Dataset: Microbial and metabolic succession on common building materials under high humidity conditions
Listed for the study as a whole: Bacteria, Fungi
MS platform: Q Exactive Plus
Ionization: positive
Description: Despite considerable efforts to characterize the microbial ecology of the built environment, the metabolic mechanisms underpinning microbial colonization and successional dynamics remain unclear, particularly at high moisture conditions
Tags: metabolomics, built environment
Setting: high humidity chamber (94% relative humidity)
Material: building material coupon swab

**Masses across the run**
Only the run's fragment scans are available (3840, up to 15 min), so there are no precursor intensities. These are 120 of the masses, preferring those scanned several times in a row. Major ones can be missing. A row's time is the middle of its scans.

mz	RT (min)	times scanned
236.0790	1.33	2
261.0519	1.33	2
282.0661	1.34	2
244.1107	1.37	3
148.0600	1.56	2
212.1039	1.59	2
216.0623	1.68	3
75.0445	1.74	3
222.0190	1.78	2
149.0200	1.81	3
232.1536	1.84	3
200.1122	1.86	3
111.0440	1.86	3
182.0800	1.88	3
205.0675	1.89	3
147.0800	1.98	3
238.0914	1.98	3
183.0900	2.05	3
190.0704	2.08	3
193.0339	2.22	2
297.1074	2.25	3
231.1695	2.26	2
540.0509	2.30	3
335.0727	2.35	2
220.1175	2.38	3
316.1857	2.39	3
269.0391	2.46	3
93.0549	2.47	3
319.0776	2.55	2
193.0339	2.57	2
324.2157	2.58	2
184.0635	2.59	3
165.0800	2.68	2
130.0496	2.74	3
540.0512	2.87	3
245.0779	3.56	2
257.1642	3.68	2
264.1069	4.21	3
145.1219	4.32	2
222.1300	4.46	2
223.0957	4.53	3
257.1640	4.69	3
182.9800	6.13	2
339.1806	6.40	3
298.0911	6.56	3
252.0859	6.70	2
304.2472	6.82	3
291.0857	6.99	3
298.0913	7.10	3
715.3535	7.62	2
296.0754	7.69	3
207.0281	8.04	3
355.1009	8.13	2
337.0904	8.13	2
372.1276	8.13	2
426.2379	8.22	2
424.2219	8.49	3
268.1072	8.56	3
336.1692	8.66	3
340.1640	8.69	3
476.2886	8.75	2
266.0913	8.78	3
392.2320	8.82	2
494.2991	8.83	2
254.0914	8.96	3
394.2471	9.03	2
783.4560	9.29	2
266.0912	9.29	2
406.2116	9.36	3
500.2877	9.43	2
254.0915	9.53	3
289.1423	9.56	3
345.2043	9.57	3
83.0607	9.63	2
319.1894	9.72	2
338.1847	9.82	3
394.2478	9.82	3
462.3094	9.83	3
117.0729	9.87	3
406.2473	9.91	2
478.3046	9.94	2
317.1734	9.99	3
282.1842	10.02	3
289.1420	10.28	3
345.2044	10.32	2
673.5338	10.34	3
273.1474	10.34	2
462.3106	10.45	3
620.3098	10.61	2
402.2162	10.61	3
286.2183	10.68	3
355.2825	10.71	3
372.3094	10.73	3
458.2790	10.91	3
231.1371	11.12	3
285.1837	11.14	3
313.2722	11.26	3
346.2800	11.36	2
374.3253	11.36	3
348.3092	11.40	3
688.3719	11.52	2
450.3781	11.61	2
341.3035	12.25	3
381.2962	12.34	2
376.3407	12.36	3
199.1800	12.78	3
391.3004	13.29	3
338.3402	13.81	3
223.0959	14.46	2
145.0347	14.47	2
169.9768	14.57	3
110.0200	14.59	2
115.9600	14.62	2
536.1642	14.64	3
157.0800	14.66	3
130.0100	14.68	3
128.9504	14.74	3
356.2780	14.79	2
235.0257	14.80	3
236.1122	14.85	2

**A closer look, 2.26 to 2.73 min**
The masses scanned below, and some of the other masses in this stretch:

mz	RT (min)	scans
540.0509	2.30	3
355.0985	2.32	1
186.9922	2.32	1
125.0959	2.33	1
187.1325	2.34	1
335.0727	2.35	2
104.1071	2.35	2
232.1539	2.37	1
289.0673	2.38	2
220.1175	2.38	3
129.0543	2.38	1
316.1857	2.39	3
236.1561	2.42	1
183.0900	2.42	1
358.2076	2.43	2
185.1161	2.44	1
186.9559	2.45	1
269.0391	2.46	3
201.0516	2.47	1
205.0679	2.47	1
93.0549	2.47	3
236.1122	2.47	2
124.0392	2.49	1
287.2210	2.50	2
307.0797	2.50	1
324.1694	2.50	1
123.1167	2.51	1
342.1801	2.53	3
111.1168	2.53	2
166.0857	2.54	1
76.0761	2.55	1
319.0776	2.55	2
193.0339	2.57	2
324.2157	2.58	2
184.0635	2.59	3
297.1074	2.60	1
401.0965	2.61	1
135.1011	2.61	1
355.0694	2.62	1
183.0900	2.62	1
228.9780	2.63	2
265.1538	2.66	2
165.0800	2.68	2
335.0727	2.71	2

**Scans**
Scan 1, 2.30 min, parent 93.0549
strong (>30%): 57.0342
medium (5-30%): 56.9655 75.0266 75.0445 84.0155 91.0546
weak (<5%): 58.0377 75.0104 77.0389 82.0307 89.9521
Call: Tentative formulas, best first: C3H9O3+, score 0.75. The first would be C3H8O3 as [M+H]+. Under C3H9O3+: assigned product ions: 75.0445 C3H7O2+, 57.0342 C3H5O+. Neutral losses: H2O to 75.0445, 2 H2O to 57.0342.

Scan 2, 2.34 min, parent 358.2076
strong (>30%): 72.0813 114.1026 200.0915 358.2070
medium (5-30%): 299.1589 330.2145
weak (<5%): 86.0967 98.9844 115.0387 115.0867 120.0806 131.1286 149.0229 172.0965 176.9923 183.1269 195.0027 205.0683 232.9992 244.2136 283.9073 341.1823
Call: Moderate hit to 3-[[(2S)-1-(4-carbamimidamidobutylamino)-4-methyl-1-oxopentan-2-yl]carbamoyl]oxirane-2-carboxylic acid, CC(C)CC(NC(=O)C1OC1C(=O)O)C(=O)NCCCCN=C(N)N; C15H27N5O5 as [M+H]+. The formula is firmer than the structure. Belongs to Organoheterocyclic compounds / Epoxides.
Peaks: 72.0813 = C4H10N+; 86.0967 = C5H12N+; 114.1026 = C5H12N3+; 115.0867 = C5H11N2O+; 131.1286 = C5H15N4+; 200.0915 = C9H14NO4+; 244.2136 = C11H26N5O+; 330.2145 = C14H28N5O4+ (CO lost); 341.1823 = C15H25N4O5+ (NH3 lost); 358.2070 = C15H28N5O5+ (precursor)

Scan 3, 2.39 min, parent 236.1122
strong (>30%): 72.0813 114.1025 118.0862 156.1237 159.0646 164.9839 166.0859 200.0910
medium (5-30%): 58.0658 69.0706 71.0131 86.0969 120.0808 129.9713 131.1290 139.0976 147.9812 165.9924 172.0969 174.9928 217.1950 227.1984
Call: Likely formula C9H17NO6 ([M+H]+, ion C9H18NO6+).
Peaks: 58.0658 = C3H8N+; 69.0706 = C5H9+; 71.0131 = C3H3O2+; 72.0813 = C4H10N+; 86.0969 = C5H12N+; 118.0862 = C5H12NO2+; 120.0808 = C8H10N+; 159.0646 = C7H11O4+ (C2H7NO2 lost); 172.0969 = C8H14NO3+ (CH2O2 + H2O lost); 200.0910 = C9H14NO4+ (2 H2O lost)
Chance of each structure: CC(C)C(NC(=O)C(O)C(O)CO)C(=O)O as [M+H]+ (in silico): 0.12; triacetin, CC(=O)OCC(COC(C)=O)OC(C)=O as [M+NH4]+: 0.03; not listed: 0.85

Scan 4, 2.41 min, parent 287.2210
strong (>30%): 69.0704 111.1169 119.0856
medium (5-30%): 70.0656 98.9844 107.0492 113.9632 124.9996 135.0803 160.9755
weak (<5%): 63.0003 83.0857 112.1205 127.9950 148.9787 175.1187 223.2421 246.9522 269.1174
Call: [M+H]+ of C16H30O4: 2,2,4-Trimethyl-1,3-pentadienol diisobutyrate, CC(C)C(=O)OCC(C)(C)C(OC(=O)C(C)C)C(C)C. Class: Carboxylic acids and derivatives.
Peaks: 69.0704 = C5H9+; 107.0492 = C7H7O+; 111.1169 = C8H15+; 119.0856 = C9H11+; 135.0803 = C9H11O+
Chance of each structure for C16H30O4 [M+H]+: 2,2,4-Trimethyl-1,3-pentadienol diisobutyrate, CC(C)C(=O)OCC(C)(C)C(OC(=O)C(C)C)C(C)C: 0.94; not listed: 0.06

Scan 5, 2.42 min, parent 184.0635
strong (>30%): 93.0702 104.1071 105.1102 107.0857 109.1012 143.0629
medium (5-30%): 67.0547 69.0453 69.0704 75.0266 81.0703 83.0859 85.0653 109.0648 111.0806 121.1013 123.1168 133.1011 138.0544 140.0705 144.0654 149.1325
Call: Best ion formula, uncertain: C5H14NO4S+. This scan alone may not settle the call. Some main peaks are unassigned, so the spectrum may be mixed.

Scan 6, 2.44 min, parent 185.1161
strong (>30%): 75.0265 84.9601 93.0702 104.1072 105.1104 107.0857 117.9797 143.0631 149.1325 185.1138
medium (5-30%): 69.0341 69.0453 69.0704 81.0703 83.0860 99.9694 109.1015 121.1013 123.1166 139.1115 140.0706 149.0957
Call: Neutral losses: 2 H2O to 149.0957, CH2O2 to 139.1115, CH2O2 + H2O to 121.1013. Low-mass fragments fit 140.0706 C7H10NO2+, 123.1166 C9H15+, 121.1013 C9H13+, 109.1015 C8H13+, 107.0857 C8H11+, 104.1072 C5H14NO+, 93.0702 C7H9+, 83.0860 C6H11+, 81.0703 C6H9+, 69.0704 C5H9+, 69.0341 C4H5O+.

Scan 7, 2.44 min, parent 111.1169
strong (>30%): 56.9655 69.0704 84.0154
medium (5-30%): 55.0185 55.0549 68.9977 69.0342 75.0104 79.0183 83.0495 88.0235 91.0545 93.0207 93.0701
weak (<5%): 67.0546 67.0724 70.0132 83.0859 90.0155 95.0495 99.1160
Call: Best ion formula, uncertain: C8H15+.

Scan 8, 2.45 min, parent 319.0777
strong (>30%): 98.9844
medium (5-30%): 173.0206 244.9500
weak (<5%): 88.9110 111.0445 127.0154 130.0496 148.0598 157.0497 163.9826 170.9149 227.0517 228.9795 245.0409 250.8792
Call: Best ion formula, uncertain: C9H20O10P+. Another ion of the same compound would help confirm this.
Peaks: 98.9844 = H4O4P+; 173.0206 = C3H10O6P+

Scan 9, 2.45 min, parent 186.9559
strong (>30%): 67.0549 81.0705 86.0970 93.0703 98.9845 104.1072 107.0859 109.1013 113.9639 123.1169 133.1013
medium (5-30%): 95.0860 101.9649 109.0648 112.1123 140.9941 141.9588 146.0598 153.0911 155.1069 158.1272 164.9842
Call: Likely inorganic or metal-containing ion. This scan alone may not settle the call.

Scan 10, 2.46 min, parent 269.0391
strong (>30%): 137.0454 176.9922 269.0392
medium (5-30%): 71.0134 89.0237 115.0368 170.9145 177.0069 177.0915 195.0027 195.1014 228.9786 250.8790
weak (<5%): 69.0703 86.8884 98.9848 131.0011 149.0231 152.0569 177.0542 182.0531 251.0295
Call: [M+Na]+ of C6H15O8P; best candidate, uncertain: glycero-3-phospho-(1'-glycerol), O=P(O)(OCC(O)CO)OCC(O)CO.
Peaks: 71.0134 = C3H3O2+; 89.0237 = C3H5O3+; 115.0368 = C3H8NaO3+; 137.0454 = C4H9O5+; 176.9922 = C3H7NaO5P+ (C3H8O3 lost); 195.0027 = C3H9NaO6P+ (C3H6O2 lost); 269.0392 = C6H15NaO8P+ (precursor)
Chance of each structure for C6H15O8P [M+Na]+: glycero-3-phospho-(1'-glycerol), O=P(O)(OCC(O)CO)OCC(O)CO: 0.53; bis(1,3-dihydroxypropan-2-yl) hydrogen phosphate, O=P(O)(OC(CO)CO)OC(CO)CO: 0.08; not listed: 0.39

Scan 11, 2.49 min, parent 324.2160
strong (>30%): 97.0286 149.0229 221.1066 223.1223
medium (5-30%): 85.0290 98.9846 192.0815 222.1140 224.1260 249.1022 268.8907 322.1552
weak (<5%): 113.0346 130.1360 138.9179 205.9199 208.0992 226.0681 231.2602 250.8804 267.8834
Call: Best ion formula, uncertain: C18H30NO4+.

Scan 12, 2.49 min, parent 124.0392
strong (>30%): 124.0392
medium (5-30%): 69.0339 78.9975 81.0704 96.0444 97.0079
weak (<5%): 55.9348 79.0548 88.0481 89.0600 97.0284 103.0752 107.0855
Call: Best ion formula, uncertain: C6H6NO2+. Possibly formed in the source.

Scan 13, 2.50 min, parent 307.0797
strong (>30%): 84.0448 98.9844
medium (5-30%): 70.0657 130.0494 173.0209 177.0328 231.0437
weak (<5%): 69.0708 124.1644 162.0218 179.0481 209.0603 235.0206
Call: Best ion formula, uncertain: C8H20O10P+.
Peaks: 98.9844 = H4O4P+; 173.0209 = C3H10O6P+
Chance of each structure for C8H19O10P [M+H]+: O=P(O)(OCC(O)CO)OCC(O)C(O)C(O)CO (in silico): 0.20; not listed: 0.80

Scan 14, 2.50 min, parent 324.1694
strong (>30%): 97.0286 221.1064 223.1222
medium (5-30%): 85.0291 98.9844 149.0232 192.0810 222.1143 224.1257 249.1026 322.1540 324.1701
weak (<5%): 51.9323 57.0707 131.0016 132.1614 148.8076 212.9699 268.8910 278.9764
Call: Best ion formula, uncertain: C19H22N3O2+.
Peaks: 85.0291 = C4H5O2+; 97.0286 = C5H5O2+; 192.0810 = C14H10N+; 221.1064 = C15H13N2+; 222.1143 = C15H14N2+•; 223.1222 = C15H15N2+; 249.1026 = C16H13N2O+ (C3H9NO lost); 324.1701 = C19H22N3O2+ (precursor)

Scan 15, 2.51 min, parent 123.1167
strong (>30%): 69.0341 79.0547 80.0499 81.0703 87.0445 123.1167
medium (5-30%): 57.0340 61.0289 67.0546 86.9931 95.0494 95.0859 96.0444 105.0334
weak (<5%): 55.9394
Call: Best ion formula, uncertain: C9H15+.

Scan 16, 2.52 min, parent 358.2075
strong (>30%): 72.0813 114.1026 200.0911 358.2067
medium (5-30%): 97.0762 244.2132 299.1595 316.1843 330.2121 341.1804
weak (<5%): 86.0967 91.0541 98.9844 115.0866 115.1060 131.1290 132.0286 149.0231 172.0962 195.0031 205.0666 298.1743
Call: [M+H]+ of 3-[[(2S)-1-(4-carbamimidamidobutylamino)-4-methyl-1-oxopentan-2-yl]carbamoyl]oxirane-2-carboxylic acid (C15H27N5O5); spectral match. C(N)(N)=NCCCCNC(=O)C(CC(C)C)NC(=O)C1OC1C(=O)O No standard was run, so an isomer is possible. (Epoxides).
Peaks: 72.0813 = C4H10N+; 86.0967 = C5H12N+; 97.0762 = C5H9N2+; 114.1026 = C5H12N3+; 115.0866 = C5H11N2O+; 131.1290 = C5H15N4+; 200.0911 = C9H14NO4+; 244.2132 = C11H26N5O+; 299.1595 = C14H23N2O5+ (CH5N3 lost); 330.2121 = C14H28N5O4+ (CO lost); 341.1804 = C15H25N4O5+ (NH3 lost); 358.2067 = C15H28N5O5+ (precursor)

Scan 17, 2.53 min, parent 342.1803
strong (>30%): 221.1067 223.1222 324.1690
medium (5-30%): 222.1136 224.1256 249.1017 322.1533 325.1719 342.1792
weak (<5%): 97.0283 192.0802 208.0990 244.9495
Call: Likely formula C19H23N3O3 ([M+H]+, ion C19H24N3O3+). Class: Ergoline and derivatives.
Peaks: 192.0802 = C14H10N+; 221.1067 = C15H13N2+; 223.1222 = C15H15N2+; 249.1017 = C16H13N2O+; 342.1792 = C19H24N3O3+ (precursor)

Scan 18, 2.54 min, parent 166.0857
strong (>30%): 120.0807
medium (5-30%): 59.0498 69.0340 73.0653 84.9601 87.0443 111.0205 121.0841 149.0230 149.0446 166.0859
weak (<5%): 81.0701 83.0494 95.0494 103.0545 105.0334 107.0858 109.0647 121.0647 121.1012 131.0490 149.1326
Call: Likely Phenylalanine, NC(Cc1ccccc1)C(=O)O (C9H11NO2, [M+H]+).
Peaks: 59.0498 = C3H7O+; 69.0340 = C4H5O+ (C5H7NO lost); 73.0653 = C4H9O+ (C5H3NO lost); 83.0494 = C5H7O+ (C4H5NO lost); 87.0443 = C4H7O2+ (C5H5N lost); 107.0858 = C8H11+ (CHNO2 lost); 120.0807 = C8H10N+ phenylalanine immonium; 121.0647 = C8H9O+ (CH3NO lost); 166.0859 = C9H12NO2+ (precursor)
Chance of each structure for C9H11NO2 [M+H]+: Phenylalanine, NC(Cc1ccccc1)C(=O)O: 0.86; not listed: 0.14

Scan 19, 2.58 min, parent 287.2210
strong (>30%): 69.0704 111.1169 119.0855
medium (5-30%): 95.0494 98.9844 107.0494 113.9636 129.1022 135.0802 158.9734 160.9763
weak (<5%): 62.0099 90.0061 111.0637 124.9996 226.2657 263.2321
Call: Likely 2,2,4-Trimethyl-1,3-pentadienol diisobutyrate, CC(C)C(=O)OCC(C)(C)C(OC(=O)C(C)C)C(C)C (C16H30O4, [M+H]+).
Peaks: 69.0704 = C5H9+; 95.0494 = C6H7O+; 107.0494 = C7H7O+; 111.1169 = C8H15+; 119.0855 = C9H11+; 135.0802 = C9H11O+
Chance of each structure for C16H30O4 [M+H]+: 2,2,4-Trimethyl-1,3-pentadienol diisobutyrate, CC(C)C(=O)OCC(C)(C)C(OC(=O)C(C)C)C(C)C: 0.79; not listed: 0.21

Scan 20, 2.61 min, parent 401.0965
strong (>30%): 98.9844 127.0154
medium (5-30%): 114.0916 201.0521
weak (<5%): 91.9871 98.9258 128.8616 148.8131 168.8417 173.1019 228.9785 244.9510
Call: Best ion formula, uncertain: C10H27O12P2+.
Peaks: 98.9844 = H4O4P+; 127.0154 = C2H8O4P+; 201.0521 = C5H14O6P+

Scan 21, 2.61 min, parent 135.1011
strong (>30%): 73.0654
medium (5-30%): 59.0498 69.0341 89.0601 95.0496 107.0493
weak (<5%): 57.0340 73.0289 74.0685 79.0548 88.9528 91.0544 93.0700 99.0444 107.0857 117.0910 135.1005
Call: Likely 2-(2-Ethoxyethoxy)ethanol, CCOCCOCCO (C6H14O3, [M+H]+). Class: Organooxygen compounds.
Peaks: 59.0498 = C3H7O+ (C3H8O2 lost); 69.0341 = C4H5O+; 73.0654 = C4H9O+ (*CCOCC); 89.0601 = C4H9O2+ (C2H6O lost); 135.1005 = C6H15O3+ (precursor)
Chance of each structure for C6H14O3 [M+H]+: 2-(2-Ethoxyethoxy)ethanol, CCOCCOCCO: 0.77; not listed: 0.23

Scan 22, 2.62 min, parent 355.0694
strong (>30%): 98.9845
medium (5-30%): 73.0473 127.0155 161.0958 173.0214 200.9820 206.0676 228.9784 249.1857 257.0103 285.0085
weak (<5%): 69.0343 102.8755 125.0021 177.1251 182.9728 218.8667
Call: Likely siloxane background ion. This scan alone may not settle the call.

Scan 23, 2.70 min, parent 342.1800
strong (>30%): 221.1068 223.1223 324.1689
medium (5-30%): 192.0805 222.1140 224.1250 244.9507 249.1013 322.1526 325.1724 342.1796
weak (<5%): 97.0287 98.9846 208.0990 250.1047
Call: Likely formula C19H23N3O3 ([M+H]+, ion C19H24N3O3+). Class: Ergoline and derivatives.
Peaks: 192.0805 = C14H10N+; 221.1068 = C15H13N2+; 223.1223 = C15H15N2+; 249.1013 = C16H13N2O+; 342.1796 = C19H24N3O3+ (precursor)

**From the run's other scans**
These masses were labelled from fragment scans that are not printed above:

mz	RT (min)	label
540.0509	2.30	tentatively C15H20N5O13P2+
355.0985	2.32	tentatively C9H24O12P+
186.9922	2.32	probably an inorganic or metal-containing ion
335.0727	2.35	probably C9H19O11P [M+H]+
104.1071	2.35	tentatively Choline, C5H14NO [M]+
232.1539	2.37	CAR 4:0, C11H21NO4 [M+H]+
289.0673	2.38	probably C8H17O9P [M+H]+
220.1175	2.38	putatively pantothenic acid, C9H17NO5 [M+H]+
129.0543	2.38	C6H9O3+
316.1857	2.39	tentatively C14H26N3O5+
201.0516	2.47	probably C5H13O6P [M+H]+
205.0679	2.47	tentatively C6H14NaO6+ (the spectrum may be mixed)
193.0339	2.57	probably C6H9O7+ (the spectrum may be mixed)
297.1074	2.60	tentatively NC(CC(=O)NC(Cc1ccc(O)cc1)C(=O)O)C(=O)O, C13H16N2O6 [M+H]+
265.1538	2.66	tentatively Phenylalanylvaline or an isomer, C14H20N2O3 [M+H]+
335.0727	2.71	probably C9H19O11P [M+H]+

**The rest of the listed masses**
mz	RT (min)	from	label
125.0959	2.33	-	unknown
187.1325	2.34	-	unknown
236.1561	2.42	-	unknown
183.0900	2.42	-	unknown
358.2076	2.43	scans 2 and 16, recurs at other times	putatively 3-[[(2S)-1-(4-carbamimidamidobutylamino)-4-methyl-1-oxopentan-2-yl]carbamoyl]oxirane-2-carboxylic acid or an isomer, C15H27N5O5 [M+H]+, usually a lab contaminant (perhaps background, or a peak's tail)
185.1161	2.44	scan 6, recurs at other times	unknown (perhaps background, or a peak's tail)
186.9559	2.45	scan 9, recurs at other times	probably an inorganic or metal-containing ion (perhaps background, or a peak's tail)
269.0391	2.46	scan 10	tentatively glycero-3-phospho-(1'-glycerol), C6H15O8P [M+Na]+
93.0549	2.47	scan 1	unknown
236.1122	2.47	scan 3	probably C9H17NO6 [M+H]+
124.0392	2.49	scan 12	tentatively C6H6NO2+
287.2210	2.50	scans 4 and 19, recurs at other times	2,2,4-Trimethyl-1,3-pentadienol diisobutyrate, C16H30O4 [M+H]+, usually a lab contaminant (perhaps background, or a peak's tail)
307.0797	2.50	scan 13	tentatively C8H20O10P+
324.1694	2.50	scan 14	tentatively C19H22N3O2+
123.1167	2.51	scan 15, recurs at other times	tentatively C9H15+ (perhaps background, or a peak's tail)
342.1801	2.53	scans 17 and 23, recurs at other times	probably C19H23N3O3 [M+H]+ (perhaps background, or a peak's tail)
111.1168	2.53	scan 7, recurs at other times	tentatively C8H15+ (perhaps background, or a peak's tail)
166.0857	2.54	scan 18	likely Phenylalanine, C9H11NO2 [M+H]+
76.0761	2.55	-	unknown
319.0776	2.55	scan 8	tentatively C9H20O10P+
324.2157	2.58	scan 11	tentatively C18H30NO4+
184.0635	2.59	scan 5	tentatively C5H14NO4S+ (the spectrum may be mixed)
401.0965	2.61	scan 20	tentatively C10H27O12P2+
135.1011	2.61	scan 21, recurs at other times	likely 2-(2-Ethoxyethoxy)ethanol, C6H14O3 [M+H]+, usually a lab contaminant (perhaps background, or a peak's tail)
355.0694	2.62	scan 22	probably a siloxane background ion
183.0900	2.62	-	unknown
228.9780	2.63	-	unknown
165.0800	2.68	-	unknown